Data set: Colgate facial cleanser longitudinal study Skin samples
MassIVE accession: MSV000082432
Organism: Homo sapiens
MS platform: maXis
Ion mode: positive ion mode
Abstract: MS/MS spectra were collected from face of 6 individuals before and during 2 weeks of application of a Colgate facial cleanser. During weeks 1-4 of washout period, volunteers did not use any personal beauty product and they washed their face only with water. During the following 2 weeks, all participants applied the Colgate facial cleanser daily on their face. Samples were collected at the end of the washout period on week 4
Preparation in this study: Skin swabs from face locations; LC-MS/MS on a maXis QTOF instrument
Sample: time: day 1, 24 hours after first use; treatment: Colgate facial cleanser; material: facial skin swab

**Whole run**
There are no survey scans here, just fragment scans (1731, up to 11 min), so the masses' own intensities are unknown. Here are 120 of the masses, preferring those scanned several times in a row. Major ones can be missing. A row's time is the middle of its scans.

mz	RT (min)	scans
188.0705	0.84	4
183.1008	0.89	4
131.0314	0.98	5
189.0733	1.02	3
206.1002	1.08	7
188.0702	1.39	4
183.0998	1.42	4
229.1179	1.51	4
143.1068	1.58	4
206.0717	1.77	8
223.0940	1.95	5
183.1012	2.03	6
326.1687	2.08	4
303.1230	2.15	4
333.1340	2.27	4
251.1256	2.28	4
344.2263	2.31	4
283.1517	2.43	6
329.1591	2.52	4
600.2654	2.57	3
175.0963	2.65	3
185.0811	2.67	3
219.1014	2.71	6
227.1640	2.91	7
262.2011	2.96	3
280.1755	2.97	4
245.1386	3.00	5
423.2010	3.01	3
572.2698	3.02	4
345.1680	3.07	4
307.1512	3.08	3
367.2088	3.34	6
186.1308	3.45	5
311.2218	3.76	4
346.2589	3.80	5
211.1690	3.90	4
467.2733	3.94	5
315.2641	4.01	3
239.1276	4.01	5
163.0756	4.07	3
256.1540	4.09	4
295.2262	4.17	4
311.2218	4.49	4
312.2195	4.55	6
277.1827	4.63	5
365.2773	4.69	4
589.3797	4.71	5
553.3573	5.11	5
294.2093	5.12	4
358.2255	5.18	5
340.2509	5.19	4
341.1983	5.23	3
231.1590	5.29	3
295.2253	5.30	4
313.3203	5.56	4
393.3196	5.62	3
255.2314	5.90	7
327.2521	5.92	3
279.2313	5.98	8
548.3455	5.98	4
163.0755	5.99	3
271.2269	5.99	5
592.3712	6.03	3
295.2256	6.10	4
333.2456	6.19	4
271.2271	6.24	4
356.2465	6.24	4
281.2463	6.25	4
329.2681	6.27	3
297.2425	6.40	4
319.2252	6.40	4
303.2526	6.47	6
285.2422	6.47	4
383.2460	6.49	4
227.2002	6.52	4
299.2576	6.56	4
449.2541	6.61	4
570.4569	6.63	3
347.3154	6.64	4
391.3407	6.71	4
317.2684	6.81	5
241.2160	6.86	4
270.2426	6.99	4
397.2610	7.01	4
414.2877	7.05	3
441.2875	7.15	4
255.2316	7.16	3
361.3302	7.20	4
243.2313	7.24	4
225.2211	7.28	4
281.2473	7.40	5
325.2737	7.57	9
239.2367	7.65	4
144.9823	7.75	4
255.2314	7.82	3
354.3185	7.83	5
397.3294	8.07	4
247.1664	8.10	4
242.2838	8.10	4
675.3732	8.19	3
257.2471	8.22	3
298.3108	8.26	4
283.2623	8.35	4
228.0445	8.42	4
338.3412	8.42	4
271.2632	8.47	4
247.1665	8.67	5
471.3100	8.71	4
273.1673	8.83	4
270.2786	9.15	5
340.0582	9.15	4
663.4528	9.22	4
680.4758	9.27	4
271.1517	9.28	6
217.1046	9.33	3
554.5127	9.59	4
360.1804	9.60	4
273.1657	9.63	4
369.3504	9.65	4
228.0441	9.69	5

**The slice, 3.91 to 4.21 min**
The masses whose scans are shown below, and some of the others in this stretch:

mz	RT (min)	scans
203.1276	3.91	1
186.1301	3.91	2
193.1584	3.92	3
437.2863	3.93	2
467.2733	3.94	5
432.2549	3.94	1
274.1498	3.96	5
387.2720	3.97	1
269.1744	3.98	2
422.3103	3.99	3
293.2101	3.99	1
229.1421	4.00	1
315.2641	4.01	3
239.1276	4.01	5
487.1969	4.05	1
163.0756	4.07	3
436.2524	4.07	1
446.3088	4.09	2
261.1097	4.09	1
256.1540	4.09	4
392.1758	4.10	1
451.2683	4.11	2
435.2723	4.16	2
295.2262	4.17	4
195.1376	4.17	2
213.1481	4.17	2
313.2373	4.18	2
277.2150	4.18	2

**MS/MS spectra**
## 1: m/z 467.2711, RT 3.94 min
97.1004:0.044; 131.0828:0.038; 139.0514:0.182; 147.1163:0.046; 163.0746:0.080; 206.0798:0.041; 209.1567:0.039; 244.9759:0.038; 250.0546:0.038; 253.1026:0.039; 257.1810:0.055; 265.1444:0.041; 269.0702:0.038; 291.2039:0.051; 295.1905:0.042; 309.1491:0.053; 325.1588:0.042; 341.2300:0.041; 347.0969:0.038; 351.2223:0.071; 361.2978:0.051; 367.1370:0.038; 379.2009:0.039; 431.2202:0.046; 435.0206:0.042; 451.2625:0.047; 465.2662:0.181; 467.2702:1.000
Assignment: Small ions: 147.1163 C11H15+, 97.1004 C7H13+.

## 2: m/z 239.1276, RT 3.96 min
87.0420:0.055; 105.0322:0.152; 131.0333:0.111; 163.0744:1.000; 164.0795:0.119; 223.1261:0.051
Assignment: Likely formula C13H18O4 ([M+H]+, ion C13H19O4+). Likely class: Benzene and substituted derivatives. A better scan would help confirm this.
Peak formulas, by exact mass:
105.0322 C7H5O+
131.0333 C5H7O4+
163.0744 C10H11O2+ (C3H8O2 lost)
Ranked candidates for C13H18O4 [M+H]+:
1-(2-hydroxypropoxy)propan-2-yl benzoate, CC(O)COCC(C)OC(=O)c1ccccc1 17%
1-(1-hydroxypropan-2-yloxy)propan-2-yl benzoate, CC(CO)OCC(C)OC(=O)c1ccccc1 8%
2-(2-hydroxypropoxy)propyl benzoate, CC(O)COC(C)COC(=O)c1ccccc1 8%
3-(3-hydroxypropoxy)propyl benzoate, O=C(OCCCOCCCO)c1ccccc1 5%
2-(1-hydroxypropan-2-yloxy)propyl benzoate, CC(CO)OC(C)COC(=O)c1ccccc1 4%
not listed 58%

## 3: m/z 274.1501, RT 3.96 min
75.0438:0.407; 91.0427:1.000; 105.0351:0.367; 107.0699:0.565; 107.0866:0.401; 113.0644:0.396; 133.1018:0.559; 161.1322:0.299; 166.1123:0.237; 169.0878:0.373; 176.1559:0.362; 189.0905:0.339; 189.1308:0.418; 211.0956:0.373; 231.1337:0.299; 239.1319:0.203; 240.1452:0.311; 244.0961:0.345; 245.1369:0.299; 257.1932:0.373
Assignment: Small ions: 107.0866 C8H11+, 107.0699 C4H11O3+, 75.0438 C3H7O2+.

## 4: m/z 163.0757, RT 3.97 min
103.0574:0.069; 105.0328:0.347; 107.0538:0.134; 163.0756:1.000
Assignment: Ion formula C10H11O2+; adduct and structure open. May be an in-source fragment.
Peak formulas, by exact mass:
105.0328 C7H5O+ (C3H6O lost)
163.0756 C10H11O2+ precursor

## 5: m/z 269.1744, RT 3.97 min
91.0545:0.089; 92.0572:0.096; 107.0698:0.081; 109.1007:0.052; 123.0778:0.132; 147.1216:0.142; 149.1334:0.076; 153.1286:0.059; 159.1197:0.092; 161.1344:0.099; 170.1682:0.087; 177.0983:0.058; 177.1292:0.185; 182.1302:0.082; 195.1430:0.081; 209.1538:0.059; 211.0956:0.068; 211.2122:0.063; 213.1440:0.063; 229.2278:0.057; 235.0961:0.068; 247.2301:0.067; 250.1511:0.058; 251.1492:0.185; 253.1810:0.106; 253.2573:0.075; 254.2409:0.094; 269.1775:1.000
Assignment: Precursor loses C2H4O2 to 209.1538. Small ions: 149.1334 C11H17+, 109.1007 C8H13+, 107.0698 C4H11O3+, 91.0545 C7H7+. Possible markers: 91.0545 (benzyl or tropylium).

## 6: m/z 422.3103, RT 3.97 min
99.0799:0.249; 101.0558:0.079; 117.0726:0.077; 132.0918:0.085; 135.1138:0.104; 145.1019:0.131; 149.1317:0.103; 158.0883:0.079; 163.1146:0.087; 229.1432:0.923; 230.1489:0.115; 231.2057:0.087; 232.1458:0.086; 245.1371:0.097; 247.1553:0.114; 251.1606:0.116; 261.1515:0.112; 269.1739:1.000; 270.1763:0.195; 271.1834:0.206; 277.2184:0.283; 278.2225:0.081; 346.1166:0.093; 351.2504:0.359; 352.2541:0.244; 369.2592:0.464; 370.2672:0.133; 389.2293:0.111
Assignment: Small ions: 145.1019 C11H13+.

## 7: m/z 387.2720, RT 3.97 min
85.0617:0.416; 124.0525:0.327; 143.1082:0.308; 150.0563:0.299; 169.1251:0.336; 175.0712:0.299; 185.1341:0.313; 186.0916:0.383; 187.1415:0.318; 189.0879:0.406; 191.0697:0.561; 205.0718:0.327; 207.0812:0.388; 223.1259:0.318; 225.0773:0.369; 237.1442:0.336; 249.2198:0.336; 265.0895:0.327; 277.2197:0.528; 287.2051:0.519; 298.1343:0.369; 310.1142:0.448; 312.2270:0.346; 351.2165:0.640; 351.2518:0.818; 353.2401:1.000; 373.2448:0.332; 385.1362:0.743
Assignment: Tentative composition C21H39O6+. Another ion of the same compound would help confirm this. Some main peaks are unassigned, so the spectrum may be mixed.

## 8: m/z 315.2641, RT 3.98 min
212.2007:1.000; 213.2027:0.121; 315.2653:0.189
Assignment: [M+H]+ of C17H34N2O3; best candidate, uncertain: 2-[3-(decanoylamino)propyl-dimethylazaniumyl]acetate, CCCCCCCCCC(=O)NCCC[N+](C)(C)CC(=O)[O-].
Peak formulas, by exact mass:
212.2007 C13H26NO+
315.2653 C17H35N2O3+ precursor
Ranked candidates for C17H34N2O3 [M+H]+:
2-[3-(decanoylamino)propyl-dimethylazaniumyl]acetate, CCCCCCCCCC(=O)NCCC[N+](C)(C)CC(=O)[O-] 54%
not listed 46%

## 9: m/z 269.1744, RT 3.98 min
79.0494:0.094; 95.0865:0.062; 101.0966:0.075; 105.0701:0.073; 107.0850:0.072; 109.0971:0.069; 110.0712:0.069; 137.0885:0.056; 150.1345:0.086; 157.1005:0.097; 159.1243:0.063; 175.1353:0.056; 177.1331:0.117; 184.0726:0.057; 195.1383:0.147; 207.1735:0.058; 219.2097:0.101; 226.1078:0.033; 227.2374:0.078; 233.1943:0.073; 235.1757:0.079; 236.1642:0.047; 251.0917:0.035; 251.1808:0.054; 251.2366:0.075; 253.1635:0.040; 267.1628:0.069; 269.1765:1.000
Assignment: Small ions: 107.0850 C8H11+, 105.0701 C8H9+, 95.0865 C7H11+.

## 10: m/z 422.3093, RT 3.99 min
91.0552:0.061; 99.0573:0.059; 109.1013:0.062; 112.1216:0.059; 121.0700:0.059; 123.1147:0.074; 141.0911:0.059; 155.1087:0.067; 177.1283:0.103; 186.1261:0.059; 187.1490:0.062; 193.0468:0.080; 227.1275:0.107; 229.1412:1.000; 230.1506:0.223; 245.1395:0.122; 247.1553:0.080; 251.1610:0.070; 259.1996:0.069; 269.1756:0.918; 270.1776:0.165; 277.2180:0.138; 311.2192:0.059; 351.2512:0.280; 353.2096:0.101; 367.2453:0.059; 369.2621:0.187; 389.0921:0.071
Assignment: Small ions: 109.1013 C8H13+, 91.0552 C7H7+. Candidate ion formulas, none certain: C21H44NO7+ 0.27.

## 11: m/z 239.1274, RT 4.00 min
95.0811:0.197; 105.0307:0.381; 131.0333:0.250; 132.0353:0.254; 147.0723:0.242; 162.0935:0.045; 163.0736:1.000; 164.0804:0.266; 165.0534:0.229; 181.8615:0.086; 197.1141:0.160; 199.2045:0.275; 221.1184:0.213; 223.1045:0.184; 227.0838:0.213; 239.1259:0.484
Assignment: Likely formula C13H18O4 ([M+H]+, ion C13H19O4+). Some main peaks are unassigned, so the spectrum may be mixed.

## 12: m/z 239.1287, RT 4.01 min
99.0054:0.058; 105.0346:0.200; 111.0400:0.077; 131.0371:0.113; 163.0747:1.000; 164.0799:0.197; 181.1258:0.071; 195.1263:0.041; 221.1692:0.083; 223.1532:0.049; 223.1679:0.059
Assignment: Likely formula C13H18O4 ([M+H]+, ion C13H19O4+). Likely class: Benzene and substituted derivatives. A better scan would help confirm this.
Peak formulas, by exact mass:
105.0346 C7H5O+
163.0747 C10H11O2+ (C3H8O2 lost)
Ranked candidates for C13H18O4 [M+H]+:
1-(2-hydroxypropoxy)propan-2-yl benzoate, CC(O)COCC(C)OC(=O)c1ccccc1 16%
1-(1-hydroxypropan-2-yloxy)propan-2-yl benzoate, CC(CO)OCC(C)OC(=O)c1ccccc1 7%
2-(2-hydroxypropoxy)propyl benzoate, CC(O)COC(C)COC(=O)c1ccccc1 7%
3-(3-hydroxypropoxy)propyl benzoate, O=C(OCCCOCCCO)c1ccccc1 5%
2-(1-hydroxypropan-2-yloxy)propyl benzoate, CC(CO)OC(C)COC(=O)c1ccccc1 4%
not listed 61%

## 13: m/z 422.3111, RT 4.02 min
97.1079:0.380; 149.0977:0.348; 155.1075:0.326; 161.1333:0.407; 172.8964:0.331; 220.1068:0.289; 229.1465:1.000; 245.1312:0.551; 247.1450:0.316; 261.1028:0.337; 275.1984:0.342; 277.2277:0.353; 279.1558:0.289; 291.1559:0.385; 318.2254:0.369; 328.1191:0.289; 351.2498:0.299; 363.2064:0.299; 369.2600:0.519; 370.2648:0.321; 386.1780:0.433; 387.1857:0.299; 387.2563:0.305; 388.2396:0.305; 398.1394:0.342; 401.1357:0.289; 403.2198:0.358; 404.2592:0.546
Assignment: Small ions: 161.1333 C12H17+, 155.1075 C9H15O2+.

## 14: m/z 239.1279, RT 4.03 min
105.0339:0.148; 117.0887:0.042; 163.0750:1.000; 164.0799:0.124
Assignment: Likely formula C13H18O4 ([M+H]+, ion C13H19O4+).
Peak formulas, by exact mass:
105.0339 C7H5O+
163.0750 C10H11O2+ (C3H8O2 lost)

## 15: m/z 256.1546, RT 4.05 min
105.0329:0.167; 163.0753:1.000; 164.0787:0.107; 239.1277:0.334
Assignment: Appears at about the same time as scan 2, and together they fit one molecule, C13H18O4, as [M+H]+ there and [M+NH4]+ here. That would make the ion C13H22NO4+.
Peak formulas, by exact mass:
105.0329 C7H5O+
163.0753 C10H11O2+
239.1277 C13H19O4+ (NH3 lost)

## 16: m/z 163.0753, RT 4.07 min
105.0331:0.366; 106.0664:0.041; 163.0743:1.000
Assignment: Likely formula C10H10O2 ([M+H]+, ion C10H11O2+). A better scan would help confirm this.
Peak formulas, by exact mass:
105.0331 C7H5O+ (C3H6O lost)
163.0743 C10H11O2+ precursor
Ranked candidates for C10H10O2 [M+H]+:
Allyl benzoate, C=CCOC(=O)c1ccccc1 11%
Benzoylacetone, CC(=O)CC(=O)c1ccccc1 6%
[6-(2-methoxyethenyl)cyclohexa-2,4-dien-1-ylidene]methanone, COC=CC1C=CC=CC1=C=O 3%
not listed 80%

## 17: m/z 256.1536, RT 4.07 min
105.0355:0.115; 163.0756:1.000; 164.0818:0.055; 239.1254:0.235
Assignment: Elutes with scan 2, and the two masses fit one molecule, C13H18O4, as [M+H]+ there and [M+NH4]+ here. So this ion is probably C13H22NO4+.
Peak formulas, by exact mass:
163.0756 C10H11O2+

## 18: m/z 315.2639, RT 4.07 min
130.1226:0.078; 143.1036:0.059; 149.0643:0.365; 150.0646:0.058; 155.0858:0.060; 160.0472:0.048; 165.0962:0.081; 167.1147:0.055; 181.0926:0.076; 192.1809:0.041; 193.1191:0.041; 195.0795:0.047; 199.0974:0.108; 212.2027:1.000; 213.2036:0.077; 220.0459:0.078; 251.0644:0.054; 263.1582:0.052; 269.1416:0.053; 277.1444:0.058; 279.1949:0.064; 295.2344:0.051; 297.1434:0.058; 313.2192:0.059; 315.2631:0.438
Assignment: Tentative composition C17H35N2O3+.

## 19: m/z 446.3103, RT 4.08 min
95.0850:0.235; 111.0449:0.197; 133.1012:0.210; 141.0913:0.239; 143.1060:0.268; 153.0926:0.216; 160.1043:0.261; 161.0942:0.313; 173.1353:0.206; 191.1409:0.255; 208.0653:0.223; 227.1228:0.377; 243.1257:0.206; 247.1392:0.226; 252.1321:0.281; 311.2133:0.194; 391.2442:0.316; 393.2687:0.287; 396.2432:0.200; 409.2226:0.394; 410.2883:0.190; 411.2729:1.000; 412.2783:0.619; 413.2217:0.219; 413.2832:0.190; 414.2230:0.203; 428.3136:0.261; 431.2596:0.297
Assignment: Precursor loses H2O + NH3 to 411.2729, 2 H2O to 410.2883. Small ions: 133.1012 C10H13+, 111.0449 C6H7O2+, 95.0850 C7H11+.

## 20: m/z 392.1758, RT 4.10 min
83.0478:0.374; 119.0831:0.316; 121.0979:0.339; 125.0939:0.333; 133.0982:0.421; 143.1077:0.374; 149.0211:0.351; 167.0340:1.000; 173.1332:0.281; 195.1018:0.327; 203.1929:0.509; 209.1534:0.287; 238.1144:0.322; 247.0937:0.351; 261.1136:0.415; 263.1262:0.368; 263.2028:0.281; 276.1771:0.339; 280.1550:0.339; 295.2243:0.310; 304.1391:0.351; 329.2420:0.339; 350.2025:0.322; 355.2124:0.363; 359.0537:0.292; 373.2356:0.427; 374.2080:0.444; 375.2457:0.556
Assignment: Small ions: 173.1332 C13H17+, 143.1077 C8H15O2+.

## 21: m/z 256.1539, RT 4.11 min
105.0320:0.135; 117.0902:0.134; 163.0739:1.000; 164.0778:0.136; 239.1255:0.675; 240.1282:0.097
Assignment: Comes out with scan 2, and together they fit one molecule, C13H18O4, as [M+H]+ there and [M+NH4]+ here. So this ion is probably C13H22NO4+.
Peak formulas, by exact mass:
105.0320 C7H5O+
117.0902 C6H13O2+
163.0739 C10H11O2+
239.1255 C13H19O4+ (NH3 lost)

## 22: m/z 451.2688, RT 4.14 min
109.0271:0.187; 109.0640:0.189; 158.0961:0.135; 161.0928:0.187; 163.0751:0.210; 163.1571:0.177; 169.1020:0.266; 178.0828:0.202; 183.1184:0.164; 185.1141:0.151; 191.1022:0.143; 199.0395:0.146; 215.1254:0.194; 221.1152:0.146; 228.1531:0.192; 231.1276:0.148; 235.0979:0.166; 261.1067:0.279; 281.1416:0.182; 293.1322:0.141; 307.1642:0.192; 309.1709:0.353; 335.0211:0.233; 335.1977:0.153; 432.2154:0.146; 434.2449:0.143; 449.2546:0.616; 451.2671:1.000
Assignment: Precursor loses NH3 to 434.2449. Small ions: 169.1020 C13H13+, 158.0961 C11H12N+.

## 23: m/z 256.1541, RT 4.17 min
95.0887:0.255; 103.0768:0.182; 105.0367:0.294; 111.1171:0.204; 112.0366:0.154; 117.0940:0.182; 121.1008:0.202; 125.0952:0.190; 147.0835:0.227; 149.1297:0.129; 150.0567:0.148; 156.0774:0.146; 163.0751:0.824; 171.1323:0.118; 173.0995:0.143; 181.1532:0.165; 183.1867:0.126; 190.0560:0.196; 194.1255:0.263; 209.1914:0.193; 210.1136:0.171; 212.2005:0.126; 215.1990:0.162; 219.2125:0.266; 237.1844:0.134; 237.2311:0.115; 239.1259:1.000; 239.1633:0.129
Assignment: This mass peaks at the same time as that of scan 2, and together they fit one molecule, C13H18O4, as [M+H]+ there and [M+NH4]+ here. That would make the ion C13H22NO4+.

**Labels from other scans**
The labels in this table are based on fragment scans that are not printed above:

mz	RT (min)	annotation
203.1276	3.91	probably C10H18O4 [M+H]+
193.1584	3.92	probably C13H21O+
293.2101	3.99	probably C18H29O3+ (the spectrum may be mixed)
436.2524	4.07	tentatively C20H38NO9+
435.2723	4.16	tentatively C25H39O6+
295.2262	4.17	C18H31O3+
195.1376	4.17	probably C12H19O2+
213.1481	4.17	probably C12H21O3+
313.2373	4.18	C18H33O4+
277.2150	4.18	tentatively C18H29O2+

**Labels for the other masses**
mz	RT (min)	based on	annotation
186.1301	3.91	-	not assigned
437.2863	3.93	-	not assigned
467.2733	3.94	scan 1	not assigned
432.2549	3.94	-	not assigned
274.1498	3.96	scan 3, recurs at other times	not assigned (perhaps background, or a peak's tail)
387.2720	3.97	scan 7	tentatively C21H39O6+ (the spectrum may be mixed)
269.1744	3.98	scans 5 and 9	not assigned
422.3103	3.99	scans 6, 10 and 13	not assigned
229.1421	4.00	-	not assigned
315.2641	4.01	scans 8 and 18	tentatively 2-[3-(decanoylamino)propyl-dimethylazaniumyl]acetate, C17H34N2O3 [M+H]+, usually a lab contaminant
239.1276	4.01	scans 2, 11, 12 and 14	probably C13H18O4 [M+H]+
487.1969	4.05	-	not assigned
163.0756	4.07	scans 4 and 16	probably C10H10O2 [M+H]+
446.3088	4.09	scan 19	not assigned
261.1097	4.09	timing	probably [M+Na]+ of the molecule that gives 239.1276 (C13H18O4)
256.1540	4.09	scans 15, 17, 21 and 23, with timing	probably [M+NH4]+ of the molecule that gives 239.1276 (C13H18O4)
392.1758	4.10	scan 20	not assigned
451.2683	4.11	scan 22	not assigned

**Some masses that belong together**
- At 4.01 min, 3 masses probably come from one molecule, C13H18O4: 239.1276 [M+H]+, 261.1097 [M+Na]+ and 256.1540 [M+NH4]+.